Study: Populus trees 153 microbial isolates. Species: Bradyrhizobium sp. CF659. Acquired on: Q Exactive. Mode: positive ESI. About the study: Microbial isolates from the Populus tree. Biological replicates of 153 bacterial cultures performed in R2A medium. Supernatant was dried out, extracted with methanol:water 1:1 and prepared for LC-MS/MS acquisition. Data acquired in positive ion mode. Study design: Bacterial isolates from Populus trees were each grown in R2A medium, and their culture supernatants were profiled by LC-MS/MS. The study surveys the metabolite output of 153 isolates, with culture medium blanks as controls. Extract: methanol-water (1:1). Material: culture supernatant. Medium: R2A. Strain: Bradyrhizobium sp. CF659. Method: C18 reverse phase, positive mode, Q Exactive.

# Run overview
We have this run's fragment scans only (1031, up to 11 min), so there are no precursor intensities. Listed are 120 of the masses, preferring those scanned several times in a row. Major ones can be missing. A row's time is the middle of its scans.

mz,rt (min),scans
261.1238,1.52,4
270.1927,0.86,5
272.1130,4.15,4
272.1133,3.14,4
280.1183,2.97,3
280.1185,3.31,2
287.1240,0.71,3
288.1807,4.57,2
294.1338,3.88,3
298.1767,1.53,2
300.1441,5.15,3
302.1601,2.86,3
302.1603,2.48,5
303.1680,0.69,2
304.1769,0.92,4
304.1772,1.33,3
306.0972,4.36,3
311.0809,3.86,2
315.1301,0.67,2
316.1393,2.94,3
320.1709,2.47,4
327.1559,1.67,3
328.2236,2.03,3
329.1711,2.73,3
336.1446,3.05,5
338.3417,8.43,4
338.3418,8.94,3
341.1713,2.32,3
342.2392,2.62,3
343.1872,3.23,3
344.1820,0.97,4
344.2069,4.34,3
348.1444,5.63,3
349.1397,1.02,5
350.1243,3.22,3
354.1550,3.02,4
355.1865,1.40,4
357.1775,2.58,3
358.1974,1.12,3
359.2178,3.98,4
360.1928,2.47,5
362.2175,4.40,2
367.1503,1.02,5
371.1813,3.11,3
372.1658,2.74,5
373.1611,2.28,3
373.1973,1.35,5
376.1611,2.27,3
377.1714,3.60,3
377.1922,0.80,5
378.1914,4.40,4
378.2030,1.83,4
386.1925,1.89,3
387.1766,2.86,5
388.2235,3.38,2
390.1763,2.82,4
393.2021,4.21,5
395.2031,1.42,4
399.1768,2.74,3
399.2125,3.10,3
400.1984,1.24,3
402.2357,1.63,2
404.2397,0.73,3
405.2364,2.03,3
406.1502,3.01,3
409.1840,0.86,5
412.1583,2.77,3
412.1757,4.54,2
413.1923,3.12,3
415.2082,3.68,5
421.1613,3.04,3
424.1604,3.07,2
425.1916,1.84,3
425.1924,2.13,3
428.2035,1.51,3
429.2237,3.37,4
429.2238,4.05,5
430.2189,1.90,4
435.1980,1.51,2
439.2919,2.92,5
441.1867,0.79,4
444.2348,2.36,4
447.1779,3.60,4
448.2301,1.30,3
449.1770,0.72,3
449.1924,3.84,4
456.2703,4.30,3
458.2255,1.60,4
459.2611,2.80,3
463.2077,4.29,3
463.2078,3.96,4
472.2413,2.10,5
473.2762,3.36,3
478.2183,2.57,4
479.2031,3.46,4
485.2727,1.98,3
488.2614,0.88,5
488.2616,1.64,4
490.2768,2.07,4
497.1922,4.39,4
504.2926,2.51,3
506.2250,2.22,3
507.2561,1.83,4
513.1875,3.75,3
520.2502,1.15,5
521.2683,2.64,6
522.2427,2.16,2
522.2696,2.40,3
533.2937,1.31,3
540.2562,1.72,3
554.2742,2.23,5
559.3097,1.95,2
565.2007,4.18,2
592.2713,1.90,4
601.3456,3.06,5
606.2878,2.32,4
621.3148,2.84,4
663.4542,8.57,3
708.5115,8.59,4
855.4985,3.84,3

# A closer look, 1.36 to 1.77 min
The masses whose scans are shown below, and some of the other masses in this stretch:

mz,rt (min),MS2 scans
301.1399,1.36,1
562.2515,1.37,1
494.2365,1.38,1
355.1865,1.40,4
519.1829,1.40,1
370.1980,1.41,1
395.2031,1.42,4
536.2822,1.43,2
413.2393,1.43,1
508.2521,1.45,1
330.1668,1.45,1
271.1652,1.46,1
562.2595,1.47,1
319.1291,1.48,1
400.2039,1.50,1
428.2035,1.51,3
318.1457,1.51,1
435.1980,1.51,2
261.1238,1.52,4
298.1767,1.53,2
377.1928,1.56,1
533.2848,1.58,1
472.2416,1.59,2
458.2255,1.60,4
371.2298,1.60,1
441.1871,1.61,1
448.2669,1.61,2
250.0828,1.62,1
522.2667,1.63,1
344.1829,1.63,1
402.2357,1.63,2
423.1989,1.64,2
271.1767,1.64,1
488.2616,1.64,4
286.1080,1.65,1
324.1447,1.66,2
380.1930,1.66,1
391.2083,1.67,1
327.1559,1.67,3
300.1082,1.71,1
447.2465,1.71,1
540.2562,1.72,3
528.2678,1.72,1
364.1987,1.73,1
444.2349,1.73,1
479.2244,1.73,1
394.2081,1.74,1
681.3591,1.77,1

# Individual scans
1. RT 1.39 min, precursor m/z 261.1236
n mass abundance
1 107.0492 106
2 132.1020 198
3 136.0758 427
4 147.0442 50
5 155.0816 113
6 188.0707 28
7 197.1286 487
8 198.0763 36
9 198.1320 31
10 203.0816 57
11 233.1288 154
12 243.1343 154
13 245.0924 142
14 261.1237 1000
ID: Ion formula C14H17N2O3+; adduct and structure open. (p = 0.99).
Fragment ions: 107.0492 = C7H7O+ | 136.0758 = C8H10NO+ | 147.0442 = C9H7O2+ | 155.0816 = C7H11N2O2+ | 188.0707 = C11H10NO2+ | 203.0816 = C11H11N2O2+ | 233.1288 = C13H17N2O2+ | 245.0924 = C13H13N2O3+ | 261.1237 = C14H17N2O3+ precursor

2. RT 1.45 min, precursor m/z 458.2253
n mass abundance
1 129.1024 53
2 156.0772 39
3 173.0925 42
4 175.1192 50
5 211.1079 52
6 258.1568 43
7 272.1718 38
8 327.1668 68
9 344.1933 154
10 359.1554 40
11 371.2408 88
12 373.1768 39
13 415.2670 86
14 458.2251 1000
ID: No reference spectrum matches. No confident formula. Fragments with one fitting formula: 173.0925 C7H13N2O3+, 156.0772 C6H10N3O2+, 129.1024 C6H13N2O+.

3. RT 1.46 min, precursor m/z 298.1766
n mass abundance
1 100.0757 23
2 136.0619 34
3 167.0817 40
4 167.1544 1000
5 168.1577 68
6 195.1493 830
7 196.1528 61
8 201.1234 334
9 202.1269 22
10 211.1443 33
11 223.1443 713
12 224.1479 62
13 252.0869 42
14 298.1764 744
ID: Tentative composition C14H24N3O4+. (p = 0.52).
Fragment ions: 167.1544 = C10H19N2+ | 195.1493 = C11H19N2O+ | 201.1234 = C9H17N2O3+ | 223.1443 = C12H19N2O2+ | 298.1764 = C14H24N3O4+ precursor

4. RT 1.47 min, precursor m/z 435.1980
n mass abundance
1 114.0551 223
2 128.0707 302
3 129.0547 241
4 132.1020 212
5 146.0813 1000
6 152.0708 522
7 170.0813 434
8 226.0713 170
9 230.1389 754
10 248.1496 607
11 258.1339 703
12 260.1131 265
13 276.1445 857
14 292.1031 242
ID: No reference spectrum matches. Candidate ion formulas, none certain: C18H31N2O10+ 0.86. The first would be C18H30N2O10 as [M+H]+. Under C18H31N2O10+: assigned ions: 292.1031 C11H18NO8+, 276.1445 C12H22NO6+, 260.1131 C11H18NO6+, 258.1339 C12H20NO5+, 248.1496 C11H22NO5+, 230.1389 C11H20NO4+, 226.0713 C10H12NO5+, 170.0813 C8H12NO3+, 152.0708 C8H10NO2+, 146.0813 C6H12NO3+, 132.1020 C6H14NO2+, 129.0547 C6H9O3+, 128.0707 C6H10NO2+, 114.0551 C5H8NO2+.

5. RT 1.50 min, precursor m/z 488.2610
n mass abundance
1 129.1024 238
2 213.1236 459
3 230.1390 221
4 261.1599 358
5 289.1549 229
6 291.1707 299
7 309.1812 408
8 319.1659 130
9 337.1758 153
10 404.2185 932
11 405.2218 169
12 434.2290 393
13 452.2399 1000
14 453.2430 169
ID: C22H38N3O9+; most likely C22H37N3O9 as [M+H]+. No structure assigned. (p = 0.74).
Fragment ions: 129.1024 = C6H13N2O+ | 213.1236 = C10H17N2O3+ | 230.1390 = C11H20NO4+ | 261.1599 = C15H21N2O2+ | 291.1707 = C16H23N2O3+ | 309.1812 = C16H25N2O4+ | 337.1758 = C17H25N2O5+ | 404.2185 = C21H30N3O5+ | 434.2290 = C22H32N3O6+ | 452.2399 = C22H34N3O7+

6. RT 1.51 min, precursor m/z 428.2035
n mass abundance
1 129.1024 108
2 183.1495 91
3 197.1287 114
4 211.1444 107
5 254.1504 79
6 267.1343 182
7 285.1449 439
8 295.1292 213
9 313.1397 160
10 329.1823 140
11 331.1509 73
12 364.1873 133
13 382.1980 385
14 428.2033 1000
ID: C19H30N3O8+; most likely C19H29N3O8 as [M+H]+. No structure assigned. (p = 0.85).
Fragment ions: 129.1024 = C6H13N2O+ | 183.1495 = C10H19N2O+ | 197.1287 = C10H17N2O2+ | 211.1444 = C11H19N2O2+ | 254.1504 = C12H20N3O3+ | 267.1343 = C13H19N2O4+ | 285.1449 = C13H21N2O5+ | 295.1292 = C14H19N2O5+ | 313.1397 = C14H21N2O6+ | 329.1823 = C16H27NO6+• | 331.1509 = C14H23N2O7+ | 364.1873 = C18H26N3O5+ | 382.1980 = C18H28N3O6+ | 428.2033 = C19H30N3O8+ precursor

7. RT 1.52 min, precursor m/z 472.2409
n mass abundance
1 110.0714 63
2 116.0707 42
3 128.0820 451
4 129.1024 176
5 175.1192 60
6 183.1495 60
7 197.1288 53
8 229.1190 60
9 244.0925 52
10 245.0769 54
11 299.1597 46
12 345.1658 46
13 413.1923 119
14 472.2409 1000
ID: Tentative composition C20H34N5O8+. This scan alone may not settle the call. (p = 0.73).
Fragment ions: 110.0714 = C5H8N3+ | 116.0707 = C5H10NO2+ | 128.0820 = C5H10N3O+ | 129.1024 = C6H13N2O+ | 175.1192 = C6H15N4O2+ | 183.1495 = C10H19N2O+ | 197.1288 = C10H17N2O2+ | 229.1190 = C10H17N2O4+ | 244.0925 = C9H14N3O5+ | 245.0769 = C9H13N2O6+ | 299.1597 = C14H23N2O5+ | 345.1658 = C15H25N2O7+ | 413.1923 = C19H29N2O8+ | 472.2409 = C20H34N5O8+ precursor

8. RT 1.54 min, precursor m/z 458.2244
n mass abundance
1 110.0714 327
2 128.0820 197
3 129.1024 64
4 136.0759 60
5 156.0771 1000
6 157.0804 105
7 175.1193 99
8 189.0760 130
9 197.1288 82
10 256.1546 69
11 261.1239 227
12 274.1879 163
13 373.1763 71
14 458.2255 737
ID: Tentative composition C19H32N5O8+. This scan alone may not settle the call. (p = 0.69).
Fragment ions: 110.0714 = C5H8N3+ | 128.0820 = C5H10N3O+ | 129.1024 = C6H13N2O+ | 136.0759 = C8H10NO+ | 156.0771 = C6H10N3O2+ | 175.1193 = C6H15N4O2+ | 189.0760 = C8H13O5+ | 197.1288 = C10H17N2O2+ | 256.1546 = C13H22NO4+ | 261.1239 = C14H17N2O3+ | 274.1879 = C11H24N5O3+ | 458.2255 = C19H32N5O8+ precursor

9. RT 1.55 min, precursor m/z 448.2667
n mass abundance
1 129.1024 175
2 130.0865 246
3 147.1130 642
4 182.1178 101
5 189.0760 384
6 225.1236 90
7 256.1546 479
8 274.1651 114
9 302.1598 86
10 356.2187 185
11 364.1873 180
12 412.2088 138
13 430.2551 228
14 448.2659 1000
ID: Tentative composition C20H38N3O8+. (p = 0.62).
Fragment ions: 129.1024 = C6H13N2O+ | 130.0865 = C6H12NO2+ | 147.1130 = C6H15N2O2+ | 182.1178 = C10H16NO2+ | 189.0760 = C8H13O5+ | 225.1236 = C11H17N2O3+ | 256.1546 = C13H22NO4+ | 274.1651 = C13H24NO5+ | 302.1598 = C14H24NO6+ | 356.2187 = C17H30N3O5+ | 364.1873 = C18H26N3O5+ | 430.2551 = C20H36N3O7+ | 448.2659 = C20H38N3O8+ precursor

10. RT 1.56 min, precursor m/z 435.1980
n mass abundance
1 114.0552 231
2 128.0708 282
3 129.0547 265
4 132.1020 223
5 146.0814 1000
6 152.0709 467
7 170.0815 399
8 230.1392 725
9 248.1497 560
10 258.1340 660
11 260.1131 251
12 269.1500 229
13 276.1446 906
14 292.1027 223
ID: Tentative composition C18H31N2O10+. This scan alone may not settle the call. (p = 0.68).
Fragment ions: 114.0552 = C5H8NO2+ | 128.0708 = C6H10NO2+ | 129.0547 = C6H9O3+ | 132.1020 = C6H14NO2+ | 146.0814 = C6H12NO3+ | 152.0709 = C8H10NO2+ | 170.0815 = C8H12NO3+ | 230.1392 = C11H20NO4+ | 248.1497 = C11H22NO5+ | 258.1340 = C12H20NO5+ | 260.1131 = C11H18NO6+ | 269.1500 = C13H21N2O4+ | 276.1446 = C12H22NO6+ | 292.1027 = C11H18NO8+

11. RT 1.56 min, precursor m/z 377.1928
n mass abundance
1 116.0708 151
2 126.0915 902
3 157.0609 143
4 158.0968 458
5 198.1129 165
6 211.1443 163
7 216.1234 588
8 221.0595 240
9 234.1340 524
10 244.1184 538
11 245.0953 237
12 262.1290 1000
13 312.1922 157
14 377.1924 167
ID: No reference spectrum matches. Candidate ion formulas, none certain: C16H29N2O8+ 0.15. Fragments with one fitting formula: 158.0968 C11H12N+, 157.0609 C6H9N2O3+, 126.0915 C7H12NO+, 116.0708 C5H10NO2+.

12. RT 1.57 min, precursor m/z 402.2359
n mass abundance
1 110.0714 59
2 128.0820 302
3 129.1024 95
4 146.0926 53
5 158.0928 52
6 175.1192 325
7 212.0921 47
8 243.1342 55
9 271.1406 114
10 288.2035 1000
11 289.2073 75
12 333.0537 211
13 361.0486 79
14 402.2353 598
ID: Tentative composition C17H32N5O6+. This scan alone may not settle the call. (p = 0.69).
Fragment ions: 110.0714 = C5H8N3+ | 128.0820 = C5H10N3O+ | 129.1024 = C6H13N2O+ | 146.0926 = C5H12N3O2+ | 158.0928 = C6H12N3O2+ | 175.1192 = C6H15N4O2+ | 212.0921 = C10H14NO4+ | 243.1342 = C11H19N2O4+ | 271.1406 = C11H19N4O4+ | 288.2035 = C12H26N5O3+ | 402.2353 = C17H32N5O6+ precursor

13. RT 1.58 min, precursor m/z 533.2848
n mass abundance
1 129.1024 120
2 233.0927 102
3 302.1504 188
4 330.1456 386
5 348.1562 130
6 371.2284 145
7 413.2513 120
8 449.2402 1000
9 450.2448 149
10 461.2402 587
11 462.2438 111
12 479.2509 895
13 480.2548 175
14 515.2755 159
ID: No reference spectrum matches. No confident formula. Losses from the precursor: H2O to 515.2755. Fragments with one fitting formula: 129.1024 C6H13N2O+.

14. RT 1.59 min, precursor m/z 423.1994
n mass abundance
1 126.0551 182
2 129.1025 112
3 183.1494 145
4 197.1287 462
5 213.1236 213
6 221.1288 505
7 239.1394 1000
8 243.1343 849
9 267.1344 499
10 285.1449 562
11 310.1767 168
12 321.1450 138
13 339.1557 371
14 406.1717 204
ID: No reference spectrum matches. Candidate ion formulas, none certain: C18H27N6O6+ 0.52. The first would be C18H26N6O6 as [M+H]+. Under C18H27N6O6+: assigned product ions: 406.1717 C18H24N5O6+, 310.1767 C15H24N3O4+, 285.1449 C13H21N2O5+, 267.1344 C13H19N2O4+, 243.1343 C11H19N2O4+, 239.1394 C12H19N2O3+, 221.1288 C12H17N2O2+, 213.1236 C10H17N2O3+, 197.1287 C10H17N2O2+, 183.1494 C10H19N2O+, 129.1025 C6H13N2O+, 126.0551 C6H8NO2+.

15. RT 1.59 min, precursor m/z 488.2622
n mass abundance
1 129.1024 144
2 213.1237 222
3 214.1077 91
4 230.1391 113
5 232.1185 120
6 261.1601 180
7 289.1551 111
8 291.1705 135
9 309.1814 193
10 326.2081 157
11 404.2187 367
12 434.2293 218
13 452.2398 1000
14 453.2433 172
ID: Tentative composition C22H38N3O9+. (p = 0.53).
Fragment ions: 129.1024 = C6H13N2O+ | 213.1237 = C10H17N2O3+ | 214.1077 = C10H16NO4+ | 230.1391 = C11H20NO4+ | 232.1185 = C10H18NO5+ | 261.1601 = C15H21N2O2+ | 291.1705 = C16H23N2O3+ | 309.1814 = C16H25N2O4+ | 326.2081 = C16H28N3O4+ | 404.2187 = C21H30N3O5+ | 434.2293 = C22H32N3O6+ | 452.2398 = C22H34N3O7+

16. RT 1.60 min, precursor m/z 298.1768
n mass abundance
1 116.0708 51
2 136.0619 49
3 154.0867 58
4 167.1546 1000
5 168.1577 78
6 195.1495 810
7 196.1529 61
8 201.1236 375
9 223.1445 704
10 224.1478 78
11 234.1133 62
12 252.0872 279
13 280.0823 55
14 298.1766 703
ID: Tentative composition C14H24N3O4+. (p = 0.52).
Fragment ions: 116.0708 = C5H10NO2+ | 154.0867 = C8H12NO2+ | 167.1546 = C10H19N2+ | 195.1495 = C11H19N2O+ | 201.1236 = C9H17N2O3+ | 223.1445 = C12H19N2O2+ | 234.1133 = C13H16NO3+ | 298.1766 = C14H24N3O4+ precursor

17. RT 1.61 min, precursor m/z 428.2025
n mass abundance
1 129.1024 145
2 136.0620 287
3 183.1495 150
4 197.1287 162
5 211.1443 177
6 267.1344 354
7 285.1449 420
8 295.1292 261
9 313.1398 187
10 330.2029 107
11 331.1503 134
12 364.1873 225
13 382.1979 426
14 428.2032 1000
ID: C19H30N3O8+; most likely C19H29N3O8 as [M+H]+. No structure assigned. (p = 0.84).
Fragment ions: 129.1024 = C6H13N2O+ | 183.1495 = C10H19N2O+ | 197.1287 = C10H17N2O2+ | 211.1443 = C11H19N2O2+ | 267.1344 = C13H19N2O4+ | 285.1449 = C13H21N2O5+ | 295.1292 = C14H19N2O5+ | 313.1398 = C14H21N2O6+ | 330.2029 = C15H28N3O5+ | 331.1503 = C14H23N2O7+ | 364.1873 = C18H26N3O5+ | 382.1979 = C18H28N3O6+ | 428.2032 = C19H30N3O8+ precursor

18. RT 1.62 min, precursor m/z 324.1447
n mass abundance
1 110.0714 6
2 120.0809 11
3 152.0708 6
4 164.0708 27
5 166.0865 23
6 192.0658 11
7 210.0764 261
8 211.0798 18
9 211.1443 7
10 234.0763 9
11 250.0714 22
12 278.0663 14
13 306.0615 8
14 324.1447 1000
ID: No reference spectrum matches. Candidate ion formulas, none certain: C16H22NO6+ 0.68. Under C16H22NO6+: assigned product ions: 250.0714 C12H12NO5+, 210.0764 C10H12NO4+, 192.0658 C10H10NO3+, 166.0865 C9H12NO2+, 164.0708 C9H10NO2+.

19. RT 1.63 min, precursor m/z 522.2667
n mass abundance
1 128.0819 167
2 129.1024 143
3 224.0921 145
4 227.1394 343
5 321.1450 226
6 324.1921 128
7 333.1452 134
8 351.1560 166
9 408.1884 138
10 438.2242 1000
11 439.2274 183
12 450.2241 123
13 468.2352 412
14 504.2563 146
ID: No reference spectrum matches. No confident formula. Losses from the precursor: H2O to 504.2563, 3 H2O to 468.2352. Fragments with one fitting formula: 129.1024 C6H13N2O+, 128.0819 C5H10N3O+.

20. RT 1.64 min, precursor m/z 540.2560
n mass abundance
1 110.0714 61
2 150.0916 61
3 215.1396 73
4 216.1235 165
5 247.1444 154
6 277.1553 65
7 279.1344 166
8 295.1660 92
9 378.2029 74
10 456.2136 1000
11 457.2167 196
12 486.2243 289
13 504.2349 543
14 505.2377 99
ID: Tentative composition C25H38N3O10+. (p = 0.53).
Fragment ions: 110.0714 = C5H8N3+ | 150.0916 = C9H12NO+ | 215.1396 = C10H19N2O3+ | 216.1235 = C10H18NO4+ | 247.1444 = C14H19N2O2+ | 277.1553 = C15H21N2O3+ | 279.1344 = C14H19N2O4+ | 295.1660 = C15H23N2O4+ | 378.2029 = C19H28N3O5+ | 456.2136 = C24H30N3O6+ | 486.2243 = C25H32N3O7+ | 504.2349 = C25H34N3O8+

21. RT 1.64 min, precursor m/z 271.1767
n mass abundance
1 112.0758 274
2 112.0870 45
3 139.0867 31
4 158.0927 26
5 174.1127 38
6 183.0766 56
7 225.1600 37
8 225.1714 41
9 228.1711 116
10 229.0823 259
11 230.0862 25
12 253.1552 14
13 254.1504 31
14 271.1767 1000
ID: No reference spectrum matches. No confident formula. Losses from the precursor: NH3 to 254.1504, HNCO to 228.1711, CH2O2 to 225.1714. Fragments with one fitting formula: 174.1127 C8H16NO3+, 158.0927 C6H12N3O2+, 139.0867 C7H11N2O+, 112.0870 C5H10N3+, 112.0758 C6H10NO+.

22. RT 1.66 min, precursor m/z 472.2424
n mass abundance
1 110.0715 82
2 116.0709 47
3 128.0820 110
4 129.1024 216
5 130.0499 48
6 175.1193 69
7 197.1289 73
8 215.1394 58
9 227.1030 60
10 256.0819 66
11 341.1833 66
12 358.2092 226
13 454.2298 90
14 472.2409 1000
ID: Tentative composition C20H34N5O8+. This scan alone may not settle the call. (p = 0.73).
Fragment ions: 110.0715 = C5H8N3+ | 116.0709 = C5H10NO2+ | 128.0820 = C5H10N3O+ | 129.1024 = C6H13N2O+ | 130.0499 = C5H8NO3+ | 175.1193 = C6H15N4O2+ | 197.1289 = C10H17N2O2+ | 215.1394 = C10H19N2O3+ | 227.1030 = C10H15N2O4+ | 256.0819 = C11H14NO6+ | 341.1833 = C15H25N4O5+ | 358.2092 = C15H28N5O5+ | 454.2298 = C20H32N5O7+ | 472.2409 = C20H34N5O8+ precursor

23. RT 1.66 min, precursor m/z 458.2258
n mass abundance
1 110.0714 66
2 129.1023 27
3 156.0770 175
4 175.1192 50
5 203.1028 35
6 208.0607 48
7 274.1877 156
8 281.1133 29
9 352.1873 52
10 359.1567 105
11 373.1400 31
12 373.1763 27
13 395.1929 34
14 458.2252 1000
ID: C19H32N5O8+; most likely C19H31N5O8 as [M+H]+. No structure assigned. This scan alone may not settle the call. (p = 0.89).
Fragment ions: 110.0714 = C5H8N3+ | 129.1023 = C6H13N2O+ | 156.0770 = C6H10N3O2+ | 175.1192 = C6H15N4O2+ | 203.1028 = C8H15N2O4+ | 208.0607 = C10H10NO4+ | 274.1877 = C11H24N5O3+ | 281.1133 = C13H17N2O5+ | 352.1873 = C17H26N3O5+ | 359.1567 = C14H23N4O7+ | 373.1763 = C18H23N5O4+• | 395.1929 = C18H27N4O6+ | 458.2252 = C19H32N5O8+ precursor

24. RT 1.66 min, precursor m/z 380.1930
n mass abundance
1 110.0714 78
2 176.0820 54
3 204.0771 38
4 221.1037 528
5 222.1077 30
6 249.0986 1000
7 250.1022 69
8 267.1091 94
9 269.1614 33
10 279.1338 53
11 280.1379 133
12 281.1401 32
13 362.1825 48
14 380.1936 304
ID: C17H26N5O5+; most likely C17H25N5O5 as [M+H]+. No structure assigned. (p = 0.86).
Fragment ions: 110.0714 = C5H8N3+ | 176.0820 = C9H10N3O+ | 221.1037 = C10H13N4O2+ | 249.0986 = C11H13N4O3+ | 267.1091 = C11H15N4O4+ | 279.1338 = C14H19N2O4+ | 362.1825 = C17H24N5O4+ | 380.1936 = C17H26N5O5+ precursor

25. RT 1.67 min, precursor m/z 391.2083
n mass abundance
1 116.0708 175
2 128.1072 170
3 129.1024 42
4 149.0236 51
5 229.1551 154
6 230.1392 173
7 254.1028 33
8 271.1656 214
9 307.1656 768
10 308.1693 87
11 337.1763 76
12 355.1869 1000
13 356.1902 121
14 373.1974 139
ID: C17H31N2O8+; most likely C17H30N2O8 as [M+H]+. No structure assigned. (p = 0.90). Class: Carboxylic acids and derivatives. This scan alone may not settle the call.
Fragment ions: 116.0708 = C5H10NO2+ | 128.1072 = C7H14NO+ | 129.1024 = C6H13N2O+ | 149.0236 = C8H5O3+ | 229.1551 = C11H21N2O3+ | 230.1392 = C11H20NO4+ | 271.1656 = C13H23N2O4+ | 307.1656 = C16H23N2O4+ | 337.1763 = C17H25N2O5+ | 355.1869 = C17H27N2O6+ | 373.1974 = C17H29N2O7+
Candidates for C17H30N2O8 [M+H]+, with the chance of each: CC(C)CC(NC(=O)C1CCCN1CC(=O)C(O)C(O)C(O)CO)C(=O)O (in silico) 0.10 | other 0.90

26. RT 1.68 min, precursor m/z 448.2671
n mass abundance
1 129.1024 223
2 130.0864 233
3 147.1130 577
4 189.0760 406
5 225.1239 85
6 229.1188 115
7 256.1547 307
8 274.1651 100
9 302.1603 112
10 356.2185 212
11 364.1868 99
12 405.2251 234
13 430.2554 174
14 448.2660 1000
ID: Tentative composition C20H38N3O8+. (p = 0.62).
Fragment ions: 129.1024 = C6H13N2O+ | 130.0864 = C6H12NO2+ | 147.1130 = C6H15N2O2+ | 189.0760 = C8H13O5+ | 225.1239 = C11H17N2O3+ | 229.1188 = C10H17N2O4+ | 256.1547 = C13H22NO4+ | 274.1651 = C13H24NO5+ | 302.1603 = C14H24NO6+ | 356.2185 = C17H30N3O5+ | 364.1868 = C18H26N3O5+ | 405.2251 = C18H33N2O8+ | 430.2554 = C20H36N3O7+ | 448.2660 = C20H38N3O8+ precursor

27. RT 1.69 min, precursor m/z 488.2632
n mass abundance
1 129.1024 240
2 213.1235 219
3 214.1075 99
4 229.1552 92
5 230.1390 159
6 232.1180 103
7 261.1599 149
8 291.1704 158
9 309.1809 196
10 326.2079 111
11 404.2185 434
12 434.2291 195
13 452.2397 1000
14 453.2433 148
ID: C22H38N3O9+; most likely C22H37N3O9 as [M+H]+. No structure assigned. (p = 0.73).
Fragment ions: 129.1024 = C6H13N2O+ | 213.1235 = C10H17N2O3+ | 214.1075 = C10H16NO4+ | 229.1552 = C11H21N2O3+ | 230.1390 = C11H20NO4+ | 232.1180 = C10H18NO5+ | 261.1599 = C15H21N2O2+ | 291.1704 = C16H23N2O3+ | 309.1809 = C16H25N2O4+ | 326.2079 = C16H28N3O4+ | 404.2185 = C21H30N3O5+ | 434.2291 = C22H32N3O6+ | 452.2397 = C22H34N3O7+

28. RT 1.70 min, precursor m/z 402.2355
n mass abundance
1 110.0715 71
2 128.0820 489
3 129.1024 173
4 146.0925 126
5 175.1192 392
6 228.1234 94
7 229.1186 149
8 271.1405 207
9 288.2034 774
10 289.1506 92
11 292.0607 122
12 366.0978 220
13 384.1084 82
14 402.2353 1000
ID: C17H32N5O6+; most likely C17H31N5O6 as [M+H]+. No structure assigned. This scan alone may not settle the call. (p = 0.76).
Fragment ions: 110.0715 = C5H8N3+ | 128.0820 = C5H10N3O+ | 129.1024 = C6H13N2O+ | 146.0925 = C5H12N3O2+ | 175.1192 = C6H15N4O2+ | 228.1234 = C11H18NO4+ | 229.1186 = C10H17N2O4+ | 271.1405 = C11H19N4O4+ | 288.2034 = C12H26N5O3+ | 289.1506 = C11H21N4O5+ | 402.2353 = C17H32N5O6+ precursor

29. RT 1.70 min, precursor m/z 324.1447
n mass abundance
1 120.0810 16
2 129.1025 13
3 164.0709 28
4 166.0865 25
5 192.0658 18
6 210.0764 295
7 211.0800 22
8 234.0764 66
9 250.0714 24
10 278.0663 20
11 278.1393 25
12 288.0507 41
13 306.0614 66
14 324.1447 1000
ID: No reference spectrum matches. Candidate ion formulas, none certain: C16H22NO6+ 0.90. The first would be C16H21NO6 as [M+H]+. Under C16H22NO6+: fragments: 278.1393 C15H20NO4+, 250.0714 C12H12NO5+, 234.0764 C12H12NO4+, 210.0764 C10H12NO4+, 192.0658 C10H10NO3+, 166.0865 C9H12NO2+, 164.0709 C9H10NO2+.

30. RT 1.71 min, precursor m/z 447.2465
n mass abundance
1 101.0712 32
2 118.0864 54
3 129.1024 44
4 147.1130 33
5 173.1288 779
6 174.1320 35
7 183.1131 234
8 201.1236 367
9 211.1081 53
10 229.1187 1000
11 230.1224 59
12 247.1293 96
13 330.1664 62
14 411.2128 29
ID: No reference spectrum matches. No confident formula. Fragments with one fitting formula: 173.1288 C8H17N2O2+, 118.0864 C5H12NO2+.

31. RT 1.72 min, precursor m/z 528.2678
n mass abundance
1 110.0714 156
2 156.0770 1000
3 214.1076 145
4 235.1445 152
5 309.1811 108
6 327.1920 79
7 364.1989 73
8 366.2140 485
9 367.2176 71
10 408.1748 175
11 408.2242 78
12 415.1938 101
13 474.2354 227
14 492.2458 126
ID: C23H38N5O9+; most likely C23H37N5O9 as [M+H]+. No structure assigned. (p = 0.80).
Fragment ions: 110.0714 = C5H8N3+ | 156.0770 = C6H10N3O2+ | 214.1076 = C10H16NO4+ | 235.1445 = C13H19N2O2+ | 309.1811 = C16H25N2O4+ | 327.1920 = C16H27N2O5+ | 364.1989 = C17H26N5O4+ | 366.2140 = C17H28N5O4+ | 415.1938 = C18H29N3O8+• | 474.2354 = C23H32N5O6+ | 492.2458 = C23H34N5O7+

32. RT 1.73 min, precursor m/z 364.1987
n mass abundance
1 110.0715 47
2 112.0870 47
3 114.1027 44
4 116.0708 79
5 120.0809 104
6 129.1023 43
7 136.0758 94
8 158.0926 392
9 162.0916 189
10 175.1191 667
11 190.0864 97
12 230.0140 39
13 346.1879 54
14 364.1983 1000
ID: [M+H]+ of C17H25N5O4; a weak lead is CC(=O)NC(Cc1ccccc1)C(=O)NC(CCCN=C(N)N)C(=O)O or something close to it. (p = 0.56).
Fragment ions: 110.0715 = C5H8N3+ | 112.0870 = C5H10N3+ | 114.1027 = C5H12N3+ | 116.0708 = C5H10NO2+ | 129.1023 = C6H13N2O+ | 136.0758 = C8H10NO+ | 158.0926 = C6H12N3O2+ | 162.0916 = C10H12NO+ | 175.1191 = C6H15N4O2+ | 190.0864 = C11H12NO2+ | 346.1879 = C17H24N5O3+ | 364.1983 = C17H26N5O4+ precursor

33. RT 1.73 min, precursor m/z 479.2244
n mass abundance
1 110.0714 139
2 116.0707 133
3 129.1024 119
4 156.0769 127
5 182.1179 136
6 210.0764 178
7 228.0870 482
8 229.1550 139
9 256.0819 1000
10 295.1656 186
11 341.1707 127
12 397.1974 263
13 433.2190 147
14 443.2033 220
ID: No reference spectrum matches. Candidate ion formulas, none certain: C21H31N6O7+ 0.25. Losses from the precursor: 2 H2O to 443.2033, CH2O2 to 433.2190. Fragments with one fitting formula: 156.0769 C6H10N3O2+, 129.1024 C6H13N2O+, 116.0707 C5H10NO2+, 110.0714 C5H8N3+.

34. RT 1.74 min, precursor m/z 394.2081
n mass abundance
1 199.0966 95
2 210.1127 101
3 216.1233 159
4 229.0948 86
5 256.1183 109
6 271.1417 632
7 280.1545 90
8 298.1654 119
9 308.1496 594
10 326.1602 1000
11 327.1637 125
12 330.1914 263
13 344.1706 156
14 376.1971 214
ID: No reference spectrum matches. Candidate ion formulas, none certain: C17H32NO9+ 0.88. The first would be C17H31NO9 as [M+H]+. Under C17H32NO9+: assigned ions: 376.1971 C17H30NO8+, 344.1706 C16H26NO7+, 330.1914 C16H28NO6+, 326.1602 C16H24NO6+, 308.1496 C16H22NO5+, 298.1654 C15H24NO5+, 280.1545 C15H22NO4+, 216.1233 C10H18NO4+, 210.1127 C11H16NO3+, 199.0966 C10H15O4+. Losses from the precursor: H2O to 376.1971, CH2O2 + H2O to 330.1914.

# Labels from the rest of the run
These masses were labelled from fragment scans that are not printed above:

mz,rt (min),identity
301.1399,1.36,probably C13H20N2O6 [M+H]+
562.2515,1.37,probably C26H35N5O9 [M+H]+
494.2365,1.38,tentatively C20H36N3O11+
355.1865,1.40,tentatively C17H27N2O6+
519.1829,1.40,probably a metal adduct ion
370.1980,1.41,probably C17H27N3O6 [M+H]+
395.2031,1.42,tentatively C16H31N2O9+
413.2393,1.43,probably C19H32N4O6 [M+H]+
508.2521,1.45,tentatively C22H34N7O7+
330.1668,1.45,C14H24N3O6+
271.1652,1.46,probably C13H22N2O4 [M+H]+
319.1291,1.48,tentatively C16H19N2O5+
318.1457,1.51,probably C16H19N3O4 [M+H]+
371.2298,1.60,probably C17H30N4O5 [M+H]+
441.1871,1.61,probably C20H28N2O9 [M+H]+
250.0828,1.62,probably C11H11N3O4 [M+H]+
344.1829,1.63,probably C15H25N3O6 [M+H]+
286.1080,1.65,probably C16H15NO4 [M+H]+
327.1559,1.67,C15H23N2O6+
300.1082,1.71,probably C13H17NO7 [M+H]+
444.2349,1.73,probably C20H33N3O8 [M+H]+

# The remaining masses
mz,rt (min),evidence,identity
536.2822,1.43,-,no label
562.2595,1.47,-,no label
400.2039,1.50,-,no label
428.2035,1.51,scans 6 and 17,probably C19H29N3O8 [M+H]+
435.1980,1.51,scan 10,tentatively C18H31N2O10+
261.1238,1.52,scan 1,C14H17N2O3+
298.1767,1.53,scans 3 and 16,tentatively C14H24N3O4+
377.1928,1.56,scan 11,no label
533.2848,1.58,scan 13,no label
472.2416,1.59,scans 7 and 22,tentatively C20H34N5O8+
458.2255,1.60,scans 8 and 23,probably C19H31N5O8 [M+H]+
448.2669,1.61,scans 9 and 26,tentatively C20H38N3O8+
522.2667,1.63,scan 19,no label
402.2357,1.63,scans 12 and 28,probably C17H31N5O6 [M+H]+
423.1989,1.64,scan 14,no label
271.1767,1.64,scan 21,no label
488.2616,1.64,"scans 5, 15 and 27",probably C22H37N3O9 [M+H]+
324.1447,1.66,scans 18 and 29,no label
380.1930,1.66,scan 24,probably C17H25N5O5 [M+H]+
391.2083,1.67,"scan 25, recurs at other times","probably C17H30N2O8 [M+H]+ (perhaps background, or a peak's tail)"
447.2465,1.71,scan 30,no label
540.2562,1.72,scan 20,tentatively C25H38N3O10+
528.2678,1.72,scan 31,probably C23H37N5O9 [M+H]+
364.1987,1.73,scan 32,"tentatively CC(=O)NC(Cc1ccccc1)C(=O)NC(CCCN=C(N)N)C(=O)O or an isomer, C17H25N5O4 [M+H]+"
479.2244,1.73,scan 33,no label
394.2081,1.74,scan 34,no label
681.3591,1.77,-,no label